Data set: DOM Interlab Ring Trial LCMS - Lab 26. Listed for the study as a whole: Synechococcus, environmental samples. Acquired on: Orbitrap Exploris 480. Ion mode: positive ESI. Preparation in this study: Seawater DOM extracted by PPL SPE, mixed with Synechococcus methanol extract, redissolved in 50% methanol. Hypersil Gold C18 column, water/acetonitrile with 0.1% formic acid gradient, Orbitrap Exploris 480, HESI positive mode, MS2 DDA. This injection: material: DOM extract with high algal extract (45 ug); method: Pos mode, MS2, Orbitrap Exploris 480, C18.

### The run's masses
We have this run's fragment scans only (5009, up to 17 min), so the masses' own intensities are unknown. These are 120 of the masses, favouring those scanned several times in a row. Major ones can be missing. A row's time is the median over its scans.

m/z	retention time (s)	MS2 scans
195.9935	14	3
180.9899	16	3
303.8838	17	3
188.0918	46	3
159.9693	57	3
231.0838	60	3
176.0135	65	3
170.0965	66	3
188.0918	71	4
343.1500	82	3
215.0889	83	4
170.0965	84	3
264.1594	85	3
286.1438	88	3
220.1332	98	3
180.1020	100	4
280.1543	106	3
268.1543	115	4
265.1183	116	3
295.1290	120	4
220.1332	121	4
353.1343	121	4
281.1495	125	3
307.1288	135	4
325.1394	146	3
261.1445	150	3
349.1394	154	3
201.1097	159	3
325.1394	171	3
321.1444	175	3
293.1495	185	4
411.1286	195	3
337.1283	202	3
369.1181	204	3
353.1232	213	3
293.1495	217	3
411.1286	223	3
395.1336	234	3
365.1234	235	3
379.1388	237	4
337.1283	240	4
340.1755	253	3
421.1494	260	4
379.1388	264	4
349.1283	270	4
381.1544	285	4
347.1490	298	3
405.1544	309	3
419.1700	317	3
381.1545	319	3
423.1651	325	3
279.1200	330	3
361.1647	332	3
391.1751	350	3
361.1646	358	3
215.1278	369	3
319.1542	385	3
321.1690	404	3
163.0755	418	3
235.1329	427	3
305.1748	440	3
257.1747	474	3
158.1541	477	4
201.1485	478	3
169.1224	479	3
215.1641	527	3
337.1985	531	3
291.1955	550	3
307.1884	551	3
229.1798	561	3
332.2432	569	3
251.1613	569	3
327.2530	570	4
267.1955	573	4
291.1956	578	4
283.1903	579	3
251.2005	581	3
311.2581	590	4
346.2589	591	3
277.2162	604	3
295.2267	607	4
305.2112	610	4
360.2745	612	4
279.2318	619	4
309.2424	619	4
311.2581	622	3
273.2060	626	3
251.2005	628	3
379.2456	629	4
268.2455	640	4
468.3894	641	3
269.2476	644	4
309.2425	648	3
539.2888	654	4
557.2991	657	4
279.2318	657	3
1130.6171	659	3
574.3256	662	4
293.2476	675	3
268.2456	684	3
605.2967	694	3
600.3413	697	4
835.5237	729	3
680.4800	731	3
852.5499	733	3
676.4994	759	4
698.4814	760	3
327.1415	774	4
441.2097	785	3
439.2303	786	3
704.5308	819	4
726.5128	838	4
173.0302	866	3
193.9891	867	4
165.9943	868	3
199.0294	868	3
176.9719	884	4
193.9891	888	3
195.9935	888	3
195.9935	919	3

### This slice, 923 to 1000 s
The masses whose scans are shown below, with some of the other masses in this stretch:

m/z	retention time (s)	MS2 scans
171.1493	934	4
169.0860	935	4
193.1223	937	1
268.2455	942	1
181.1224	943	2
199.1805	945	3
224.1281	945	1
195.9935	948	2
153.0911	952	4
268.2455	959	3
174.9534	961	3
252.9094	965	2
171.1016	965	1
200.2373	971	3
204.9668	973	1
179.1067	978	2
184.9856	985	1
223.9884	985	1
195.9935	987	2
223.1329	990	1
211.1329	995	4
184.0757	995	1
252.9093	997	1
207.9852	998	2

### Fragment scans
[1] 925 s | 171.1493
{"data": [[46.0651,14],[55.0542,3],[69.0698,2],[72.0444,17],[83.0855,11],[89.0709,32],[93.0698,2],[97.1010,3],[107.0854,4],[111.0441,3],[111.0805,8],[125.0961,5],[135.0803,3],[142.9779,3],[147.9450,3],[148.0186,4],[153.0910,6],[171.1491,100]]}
Ion C9H19N2O+, likely [M+H]+ of C9H18N2O; structure open. Estimated probability 0.97.
Possible structures for C9H18N2O [M+H]+ (probability):
  3-Cyclohexyl-1,1-dimethylurea, CN(C)C(=O)NC1CCCCC1 44%
  something else 56%
Fragment ions:
  171.1491 C9H19N2O+ (precursor)
  125.0961 C8H13O+ (loss of CH6N2)
  111.0805 C7H11O+ (loss of C2H8N2)
  107.0854 C8H11+
  97.1010 C7H13+ (loss of C2H6N2O)
  93.0698 C7H9+
  89.0709 C3H9N2O+ (loss of C6H10)
  83.0855 C6H11+ (loss of C3H8N2O)
  72.0444 C3H6NO+ (loss of C6H13N)
  69.0698 C5H9+ (loss of C4H10N2O)
  55.0542 C4H7+ (loss of C5H12N2O)
  46.0651 C2H8N+ (loss of C7H11NO)

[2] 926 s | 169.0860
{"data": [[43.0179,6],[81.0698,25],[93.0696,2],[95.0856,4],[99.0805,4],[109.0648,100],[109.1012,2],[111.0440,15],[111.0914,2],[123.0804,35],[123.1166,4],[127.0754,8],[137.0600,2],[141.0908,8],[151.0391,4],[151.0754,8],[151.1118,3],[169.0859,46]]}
Composition C9H13O3+; not identified further. Estimated probability 1.00.
Fragment ions:
  169.0859 C9H13O3+ (precursor)
  151.0754 C9H11O2+ (loss of H2O)
  141.0908 C8H13O2+ (loss of CO)
  127.0754 C7H11O2+ (loss of C2H2O)
  111.0440 C6H7O2+ (loss of C3H6O)
  109.0648 C7H9O+ (loss of C2H4O2)
  81.0698 C6H9+ (loss of C3H4O3)
  43.0179 C2H3O+ (loss of C7H10O2)

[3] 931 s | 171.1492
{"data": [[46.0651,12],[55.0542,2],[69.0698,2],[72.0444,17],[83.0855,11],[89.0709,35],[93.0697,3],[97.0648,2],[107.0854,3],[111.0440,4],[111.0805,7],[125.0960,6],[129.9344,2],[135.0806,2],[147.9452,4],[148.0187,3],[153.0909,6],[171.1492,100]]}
Ion C9H19N2O+, likely [M+H]+ of C9H18N2O; structure open. Estimated probability 0.98.
Possible structures for C9H18N2O [M+H]+ (probability):
  3-Cyclohexyl-1,1-dimethylurea, CN(C)C(=O)NC1CCCCC1 45%
  something else 55%
Fragment ions:
  171.1492 C9H19N2O+ (precursor)
  125.0960 C8H13O+ (loss of CH6N2)
  111.0805 C7H11O+ (loss of C2H8N2)
  107.0854 C8H11+
  97.0648 C6H9O+ (loss of C3H10N2)
  93.0697 C7H9+
  89.0709 C3H9N2O+ (loss of C6H10)
  83.0855 C6H11+ (loss of C3H8N2O)
  72.0444 C3H6NO+ (loss of C6H13N)
  69.0698 C5H9+ (loss of C4H10N2O)
  55.0542 C4H7+ (loss of C5H12N2O)
  46.0651 C2H8N+ (loss of C7H11NO)

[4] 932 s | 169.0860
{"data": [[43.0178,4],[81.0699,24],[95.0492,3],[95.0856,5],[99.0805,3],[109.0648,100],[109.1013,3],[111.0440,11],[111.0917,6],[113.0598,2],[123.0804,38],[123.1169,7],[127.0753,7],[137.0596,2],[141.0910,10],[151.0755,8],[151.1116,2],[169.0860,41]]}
Composition C9H13O3+; not identified further. Estimated probability 1.00.
Fragment ions:
  169.0860 C9H13O3+ (precursor)
  151.0755 C9H11O2+ (loss of H2O)
  141.0910 C8H13O2+ (loss of CO)
  127.0753 C7H11O2+ (loss of C2H2O)
  111.0440 C6H7O2+ (loss of C3H6O)
  109.0648 C7H9O+ (loss of C2H4O2)
  95.0856 C7H11+ (loss of C2H2O3)
  81.0699 C6H9+ (loss of C3H4O3)
  43.0178 C2H3O+ (loss of C7H10O2)

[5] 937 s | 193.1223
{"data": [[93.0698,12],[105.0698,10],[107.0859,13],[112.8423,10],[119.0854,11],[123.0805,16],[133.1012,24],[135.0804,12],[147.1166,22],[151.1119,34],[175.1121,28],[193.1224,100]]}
Composition C12H17O2+; not identified further. Estimated probability 1.00.
Fragment ions:
  193.1224 C12H17O2+ (precursor)
  175.1121 C12H15O+ (loss of H2O)
  151.1119 C10H15O+ (loss of C2H2O)
  147.1166 C11H15+ (loss of CH2O2)
  135.0804 C9H11O+ (loss of C3H6O)
  133.1012 C10H13+ (loss of C2H4O2)
  119.0854 C9H11+ (loss of C3H6O2)
  107.0859 C8H11+ (loss of C4H6O2)
  105.0698 C8H9+ (loss of C4H8O2)
  93.0698 C7H9+ (loss of C5H8O2)

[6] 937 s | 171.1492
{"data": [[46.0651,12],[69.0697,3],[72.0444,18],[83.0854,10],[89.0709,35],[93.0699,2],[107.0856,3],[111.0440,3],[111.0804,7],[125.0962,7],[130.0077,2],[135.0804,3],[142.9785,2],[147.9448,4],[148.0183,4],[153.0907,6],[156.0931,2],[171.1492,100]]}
Ion C9H19N2O+, likely [M+H]+ of C9H18N2O; structure open. Estimated probability 0.98.
Possible structures for C9H18N2O [M+H]+ (probability):
  3-Cyclohexyl-1,1-dimethylurea, CN(C)C(=O)NC1CCCCC1 45%
  something else 55%
Fragment ions:
  171.1492 C9H19N2O+ (precursor)
  125.0962 C8H13O+ (loss of CH6N2)
  111.0804 C7H11O+ (loss of C2H8N2)
  107.0856 C8H11+
  93.0699 C7H9+
  89.0709 C3H9N2O+ (loss of C6H10)
  83.0854 C6H11+ (loss of C3H8N2O)
  72.0444 C3H6NO+ (loss of C6H13N)
  69.0697 C5H9+ (loss of C4H10N2O)
  46.0651 C2H8N+ (loss of C7H11NO)

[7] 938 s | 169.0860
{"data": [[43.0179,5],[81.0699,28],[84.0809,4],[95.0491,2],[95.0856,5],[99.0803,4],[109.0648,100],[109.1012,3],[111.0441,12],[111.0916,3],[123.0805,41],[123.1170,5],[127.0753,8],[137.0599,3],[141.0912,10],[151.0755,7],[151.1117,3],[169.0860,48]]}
Ion C9H13O3+, likely [M+H]+ of C9H12O3; structure open. Estimated probability 0.83.
Possible structures for C9H12O3 [M+H]+ (probability):
  3-methyl-2-(3-oxobutyl)-2H-furan-5-one, CC(=O)CCC1OC(=O)C=C1C 14%
  3,5-dimethyl-5-(2-oxopropyl)furan-2-one, CC(=O)CC1(C)C=C(C)C(=O)O1 14%
  CC(=O)CCC1=C(C)COC1=O (in silico) 5%
  something else 67%
Fragment ions:
  169.0860 C9H13O3+ (precursor)
  151.0755 C9H11O2+ (loss of H2O)
  141.0912 C8H13O2+ (loss of CO)
  127.0753 C7H11O2+ (loss of C2H2O)
  111.0441 C6H7O2+ (loss of C3H6O)
  109.0648 C7H9O+ (loss of C2H4O2)
  99.0803 C6H11O+ (loss of C3H2O2)
  95.0856 C7H11+ (loss of C2H2O3)
  81.0699 C6H9+ (loss of C3H4O3)
  43.0179 C2H3O+ (loss of C7H10O2)

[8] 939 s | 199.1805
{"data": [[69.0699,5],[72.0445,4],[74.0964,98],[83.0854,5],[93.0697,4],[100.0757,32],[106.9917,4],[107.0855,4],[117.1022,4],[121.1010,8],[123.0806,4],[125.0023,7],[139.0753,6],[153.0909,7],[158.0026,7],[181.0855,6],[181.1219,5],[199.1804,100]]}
Ion C11H23N2O+, likely [M+H]+ of C11H22N2O; structure open. Estimated probability 0.94.
Possible structures for C11H22N2O [M+H]+ (probability):
  3-cyclohexyl-1,1-diethylurea, CCN(CC)C(=O)NC1CCCCC1 24%
  3-(cyclopentylmethyl)-1,1-diethylurea, CCN(CC)C(=O)NCC1CCCC1 6%
  something else 70%
Fragment ions:
  199.1804 C11H23N2O+ (precursor)
  100.0757 C5H10NO+ (loss of C6H13N)
  93.0697 C7H9+
  83.0854 C6H11+ (loss of C5H12N2O)
  74.0964 C4H12N+ (loss of C7H11NO)
  69.0699 C5H9+ (loss of C6H14N2O)

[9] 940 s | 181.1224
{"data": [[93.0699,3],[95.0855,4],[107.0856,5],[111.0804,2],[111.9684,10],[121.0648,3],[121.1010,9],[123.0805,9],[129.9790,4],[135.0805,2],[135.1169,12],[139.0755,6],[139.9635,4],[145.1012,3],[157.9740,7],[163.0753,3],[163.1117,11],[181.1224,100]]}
Composition C11H17O2+; not identified further. Estimated probability 1.00.
Possible structures for C11H16O2 [M+H]+ (probability):
  Dihydroactinidiolide, CC1(C)CCCC2(C)OC(=O)C=C12 34%
  something else 66%
Fragment ions:
  181.1224 C11H17O2+ (precursor)
  163.1117 C11H15O+ (loss of H2O)
  145.1012 C11H13+ (loss of 2 H2O)
  139.0755 C8H11O2+ (loss of C3H6)
  135.1169 C10H15+ (loss of CH2O2)
  135.0805 C9H11O+ (loss of C2H6O)
  121.0648 C8H9O+ (loss of C3H8O)
  111.0804 C7H11O+ (loss of C4H6O)
  107.0856 C8H11+ (loss of C3H6O2)
  95.0855 C7H11+ (loss of C4H6O2)
  93.0699 C7H9+ (loss of C4H8O2)

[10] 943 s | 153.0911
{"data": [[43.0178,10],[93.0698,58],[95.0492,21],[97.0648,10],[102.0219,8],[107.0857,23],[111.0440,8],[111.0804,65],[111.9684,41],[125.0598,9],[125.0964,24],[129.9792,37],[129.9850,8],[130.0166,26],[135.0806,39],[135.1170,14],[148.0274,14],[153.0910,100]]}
Composition C9H13O2+; not identified further. Estimated probability 0.94.
Fragment ions:
  153.0910 C9H13O2+ (precursor)
  135.0806 C9H11O+ (loss of H2O)
  125.0964 C8H13O+ (loss of CO)
  125.0598 C7H9O2+ (loss of C2H4)
  111.0804 C7H11O+ (loss of C2H2O)
  111.0440 C6H7O2+ (loss of C3H6)
  107.0857 C8H11+ (loss of CH2O2)
  97.0648 C6H9O+ (loss of C3H4O)
  95.0492 C6H7O+ (loss of C3H6O)
  93.0698 C7H9+ (loss of C2H4O2)
  43.0178 C2H3O+ (loss of C7H10O)

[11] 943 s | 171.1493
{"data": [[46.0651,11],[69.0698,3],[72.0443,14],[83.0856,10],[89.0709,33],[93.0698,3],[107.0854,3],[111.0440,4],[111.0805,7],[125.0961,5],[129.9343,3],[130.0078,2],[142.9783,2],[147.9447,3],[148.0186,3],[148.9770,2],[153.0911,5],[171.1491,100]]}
Ion C9H19N2O+, likely [M+H]+ of C9H18N2O; structure open. Estimated probability 0.97.
Possible structures for C9H18N2O [M+H]+ (probability):
  3-Cyclohexyl-1,1-dimethylurea, CN(C)C(=O)NC1CCCCC1 44%
  something else 56%
Fragment ions:
  171.1491 C9H19N2O+ (precursor)
  125.0961 C8H13O+ (loss of CH6N2)
  111.0805 C7H11O+ (loss of C2H8N2)
  107.0854 C8H11+
  93.0698 C7H9+
  89.0709 C3H9N2O+ (loss of C6H10)
  83.0856 C6H11+ (loss of C3H8N2O)
  72.0443 C3H6NO+ (loss of C6H13N)
  69.0698 C5H9+ (loss of C4H10N2O)
  46.0651 C2H8N+ (loss of C7H11NO)

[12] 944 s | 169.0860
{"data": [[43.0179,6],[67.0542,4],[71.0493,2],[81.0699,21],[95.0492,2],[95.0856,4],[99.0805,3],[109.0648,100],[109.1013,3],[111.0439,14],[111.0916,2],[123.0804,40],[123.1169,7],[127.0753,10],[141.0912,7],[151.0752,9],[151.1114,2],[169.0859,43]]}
Composition C9H13O3+; not identified further. Estimated probability 1.00.
Fragment ions:
  169.0859 C9H13O3+ (precursor)
  151.0752 C9H11O2+ (loss of H2O)
  141.0912 C8H13O2+ (loss of CO)
  127.0753 C7H11O2+ (loss of C2H2O)
  111.0439 C6H7O2+ (loss of C3H6O)
  109.0648 C7H9O+ (loss of C2H4O2)
  81.0699 C6H9+ (loss of C3H4O3)
  43.0179 C2H3O+ (loss of C7H10O2)

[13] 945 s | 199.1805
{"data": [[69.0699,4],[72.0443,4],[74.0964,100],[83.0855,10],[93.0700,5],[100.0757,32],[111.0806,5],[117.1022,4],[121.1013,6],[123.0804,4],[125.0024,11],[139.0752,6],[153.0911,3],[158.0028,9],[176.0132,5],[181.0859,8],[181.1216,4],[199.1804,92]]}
Ion C11H23N2O+, likely [M+H]+ of C11H22N2O; structure open. Estimated probability 0.95.
Possible structures for C11H22N2O [M+H]+ (probability):
  3-cyclohexyl-1,1-diethylurea, CCN(CC)C(=O)NC1CCCCC1 25%
  3-(cyclopentylmethyl)-1,1-diethylurea, CCN(CC)C(=O)NCC1CCCC1 6%
  something else 69%
Fragment ions:
  199.1804 C11H23N2O+ (precursor)
  111.0806 C7H11O+ (loss of C4H12N2)
  100.0757 C5H10NO+ (loss of C6H13N)
  93.0700 C7H9+
  83.0855 C6H11+ (loss of C5H12N2O)
  74.0964 C4H12N+ (loss of C7H11NO)
  72.0443 C3H6NO+ (loss of C8H17N)

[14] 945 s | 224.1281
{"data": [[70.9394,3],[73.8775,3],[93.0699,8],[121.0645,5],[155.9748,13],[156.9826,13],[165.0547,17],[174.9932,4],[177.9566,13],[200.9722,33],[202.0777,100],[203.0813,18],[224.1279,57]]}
Best ion formula, uncertain: C12H18NO3+. This spectrum alone may not be enough to confirm it. Much of the strong signal is not assigned to this ion.

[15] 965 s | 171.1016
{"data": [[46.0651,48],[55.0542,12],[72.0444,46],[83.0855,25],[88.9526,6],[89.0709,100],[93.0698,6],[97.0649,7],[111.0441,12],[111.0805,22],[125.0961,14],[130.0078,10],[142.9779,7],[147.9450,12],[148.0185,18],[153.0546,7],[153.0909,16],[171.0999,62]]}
Best ion formula, uncertain: C9H15O3+.

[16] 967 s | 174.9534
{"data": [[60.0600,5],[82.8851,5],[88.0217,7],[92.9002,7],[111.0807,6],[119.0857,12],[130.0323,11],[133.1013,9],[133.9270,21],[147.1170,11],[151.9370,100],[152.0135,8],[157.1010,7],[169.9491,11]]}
Reads as inorganic or metal-containing ion. Estimated probability 0.80.

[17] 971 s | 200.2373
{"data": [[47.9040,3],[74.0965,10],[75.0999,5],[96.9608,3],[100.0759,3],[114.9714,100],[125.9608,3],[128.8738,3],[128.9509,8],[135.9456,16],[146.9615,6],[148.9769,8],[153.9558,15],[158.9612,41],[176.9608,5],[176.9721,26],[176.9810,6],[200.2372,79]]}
Best ion formula, uncertain: C13H30N+. This spectrum alone may not be enough to confirm it. Much of the strong signal is not assigned to this ion.

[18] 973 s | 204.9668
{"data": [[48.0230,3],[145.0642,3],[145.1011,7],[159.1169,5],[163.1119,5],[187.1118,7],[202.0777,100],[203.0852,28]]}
Unknown.

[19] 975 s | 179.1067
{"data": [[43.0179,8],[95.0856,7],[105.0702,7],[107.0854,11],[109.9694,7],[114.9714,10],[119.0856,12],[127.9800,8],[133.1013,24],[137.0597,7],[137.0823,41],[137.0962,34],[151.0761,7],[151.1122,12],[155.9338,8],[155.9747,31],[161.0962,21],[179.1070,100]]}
Composition C11H15O2+; not identified further. Estimated probability 0.99.
Fragment ions:
  179.1070 C11H15O2+ (precursor)
  161.0962 C11H13O+ (loss of H2O)
  151.1122 C10H15O+ (loss of CO)
  151.0761 C9H11O2+ (loss of C2H4)
  137.0962 C9H13O+ (loss of C2H2O)
  137.0597 C8H9O2+ (loss of C3H6)
  133.1013 C10H13+ (loss of CH2O2)
  119.0856 C9H11+ (loss of C2H4O2)
  107.0854 C8H11+ (loss of C3H4O2)
  105.0702 C8H9+ (loss of C3H6O2)
  95.0856 C7H11+ (loss of C4H4O2)
  43.0179 C2H3O+ (loss of C9H12O)

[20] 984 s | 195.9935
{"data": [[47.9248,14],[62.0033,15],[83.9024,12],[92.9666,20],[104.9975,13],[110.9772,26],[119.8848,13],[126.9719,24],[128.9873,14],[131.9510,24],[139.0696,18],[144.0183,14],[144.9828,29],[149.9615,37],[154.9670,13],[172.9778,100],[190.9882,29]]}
Reads as inorganic or metal-containing ion. Estimated probability 0.80.

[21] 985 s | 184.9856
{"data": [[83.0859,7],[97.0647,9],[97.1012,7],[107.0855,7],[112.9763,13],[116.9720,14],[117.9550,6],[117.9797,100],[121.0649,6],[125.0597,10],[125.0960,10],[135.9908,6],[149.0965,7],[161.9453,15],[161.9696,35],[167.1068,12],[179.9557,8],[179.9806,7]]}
No annotation.

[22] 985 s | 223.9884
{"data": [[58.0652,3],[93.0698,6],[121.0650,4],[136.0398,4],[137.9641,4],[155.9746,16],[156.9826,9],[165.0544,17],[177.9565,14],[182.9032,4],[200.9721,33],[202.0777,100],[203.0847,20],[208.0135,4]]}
Reads as metal adduct ion. Estimated probability 0.80.

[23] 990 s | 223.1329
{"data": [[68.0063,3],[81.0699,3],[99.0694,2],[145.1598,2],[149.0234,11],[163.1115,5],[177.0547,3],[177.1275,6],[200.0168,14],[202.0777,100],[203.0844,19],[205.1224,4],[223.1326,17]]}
Best ion formula, uncertain: C13H19O3+. This spectrum alone may not be enough to confirm it. Much of the strong signal is not assigned to this ion.

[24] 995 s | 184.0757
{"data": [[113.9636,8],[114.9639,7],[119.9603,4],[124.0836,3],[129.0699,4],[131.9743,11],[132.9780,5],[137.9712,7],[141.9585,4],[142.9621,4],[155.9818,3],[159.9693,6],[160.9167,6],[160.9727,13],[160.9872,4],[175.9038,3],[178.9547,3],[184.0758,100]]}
Reads as inorganic or metal-containing ion. Estimated probability 0.80.

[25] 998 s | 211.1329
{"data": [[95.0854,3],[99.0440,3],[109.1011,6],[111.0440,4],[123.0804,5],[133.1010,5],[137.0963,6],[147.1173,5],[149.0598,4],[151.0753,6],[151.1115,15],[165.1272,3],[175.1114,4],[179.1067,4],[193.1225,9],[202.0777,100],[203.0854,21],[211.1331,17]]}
Ion C12H19O3+, likely [M+H]+ of C12H18O3; structure open. Much of the strong signal is not assigned to this ion.

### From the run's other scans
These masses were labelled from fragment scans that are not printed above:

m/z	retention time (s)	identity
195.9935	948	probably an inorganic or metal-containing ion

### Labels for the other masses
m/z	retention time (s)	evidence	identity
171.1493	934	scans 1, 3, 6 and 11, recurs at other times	probably C9H18N2O [M+H]+ (perhaps background, or a peak's tail)
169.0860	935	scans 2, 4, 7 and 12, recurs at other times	probably C9H12O3 [M+H]+ (perhaps background, or a peak's tail)
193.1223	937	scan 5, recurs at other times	C12H17O2+ (perhaps background, or a peak's tail)
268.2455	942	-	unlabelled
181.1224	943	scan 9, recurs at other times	C11H17O2+ (perhaps background, or a peak's tail)
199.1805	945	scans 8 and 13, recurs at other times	probably C11H22N2O [M+H]+ (perhaps background, or a peak's tail)
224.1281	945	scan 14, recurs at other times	tentatively C12H18NO3+ (the spectrum may be mixed) (perhaps background, or a peak's tail)
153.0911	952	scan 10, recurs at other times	C9H13O2+ (perhaps background, or a peak's tail)
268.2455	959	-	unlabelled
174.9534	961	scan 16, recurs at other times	probably an inorganic or metal-containing ion (perhaps background, or a peak's tail)
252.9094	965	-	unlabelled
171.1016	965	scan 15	tentatively C9H15O3+
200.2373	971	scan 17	tentatively C13H30N+ (the spectrum may be mixed)
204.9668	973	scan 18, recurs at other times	unlabelled (perhaps background, or a peak's tail)
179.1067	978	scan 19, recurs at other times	C11H15O2+ (perhaps background, or a peak's tail)
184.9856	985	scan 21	unlabelled
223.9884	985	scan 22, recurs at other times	probably a metal adduct ion (perhaps background, or a peak's tail)
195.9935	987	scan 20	probably an inorganic or metal-containing ion
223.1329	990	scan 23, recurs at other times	tentatively C13H19O3+ (the spectrum may be mixed) (perhaps background, or a peak's tail)
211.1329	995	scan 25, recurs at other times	probably C12H18O3 [M+H]+ (the spectrum may be mixed) (perhaps background, or a peak's tail)
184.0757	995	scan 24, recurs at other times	probably an inorganic or metal-containing ion (perhaps background, or a peak's tail)
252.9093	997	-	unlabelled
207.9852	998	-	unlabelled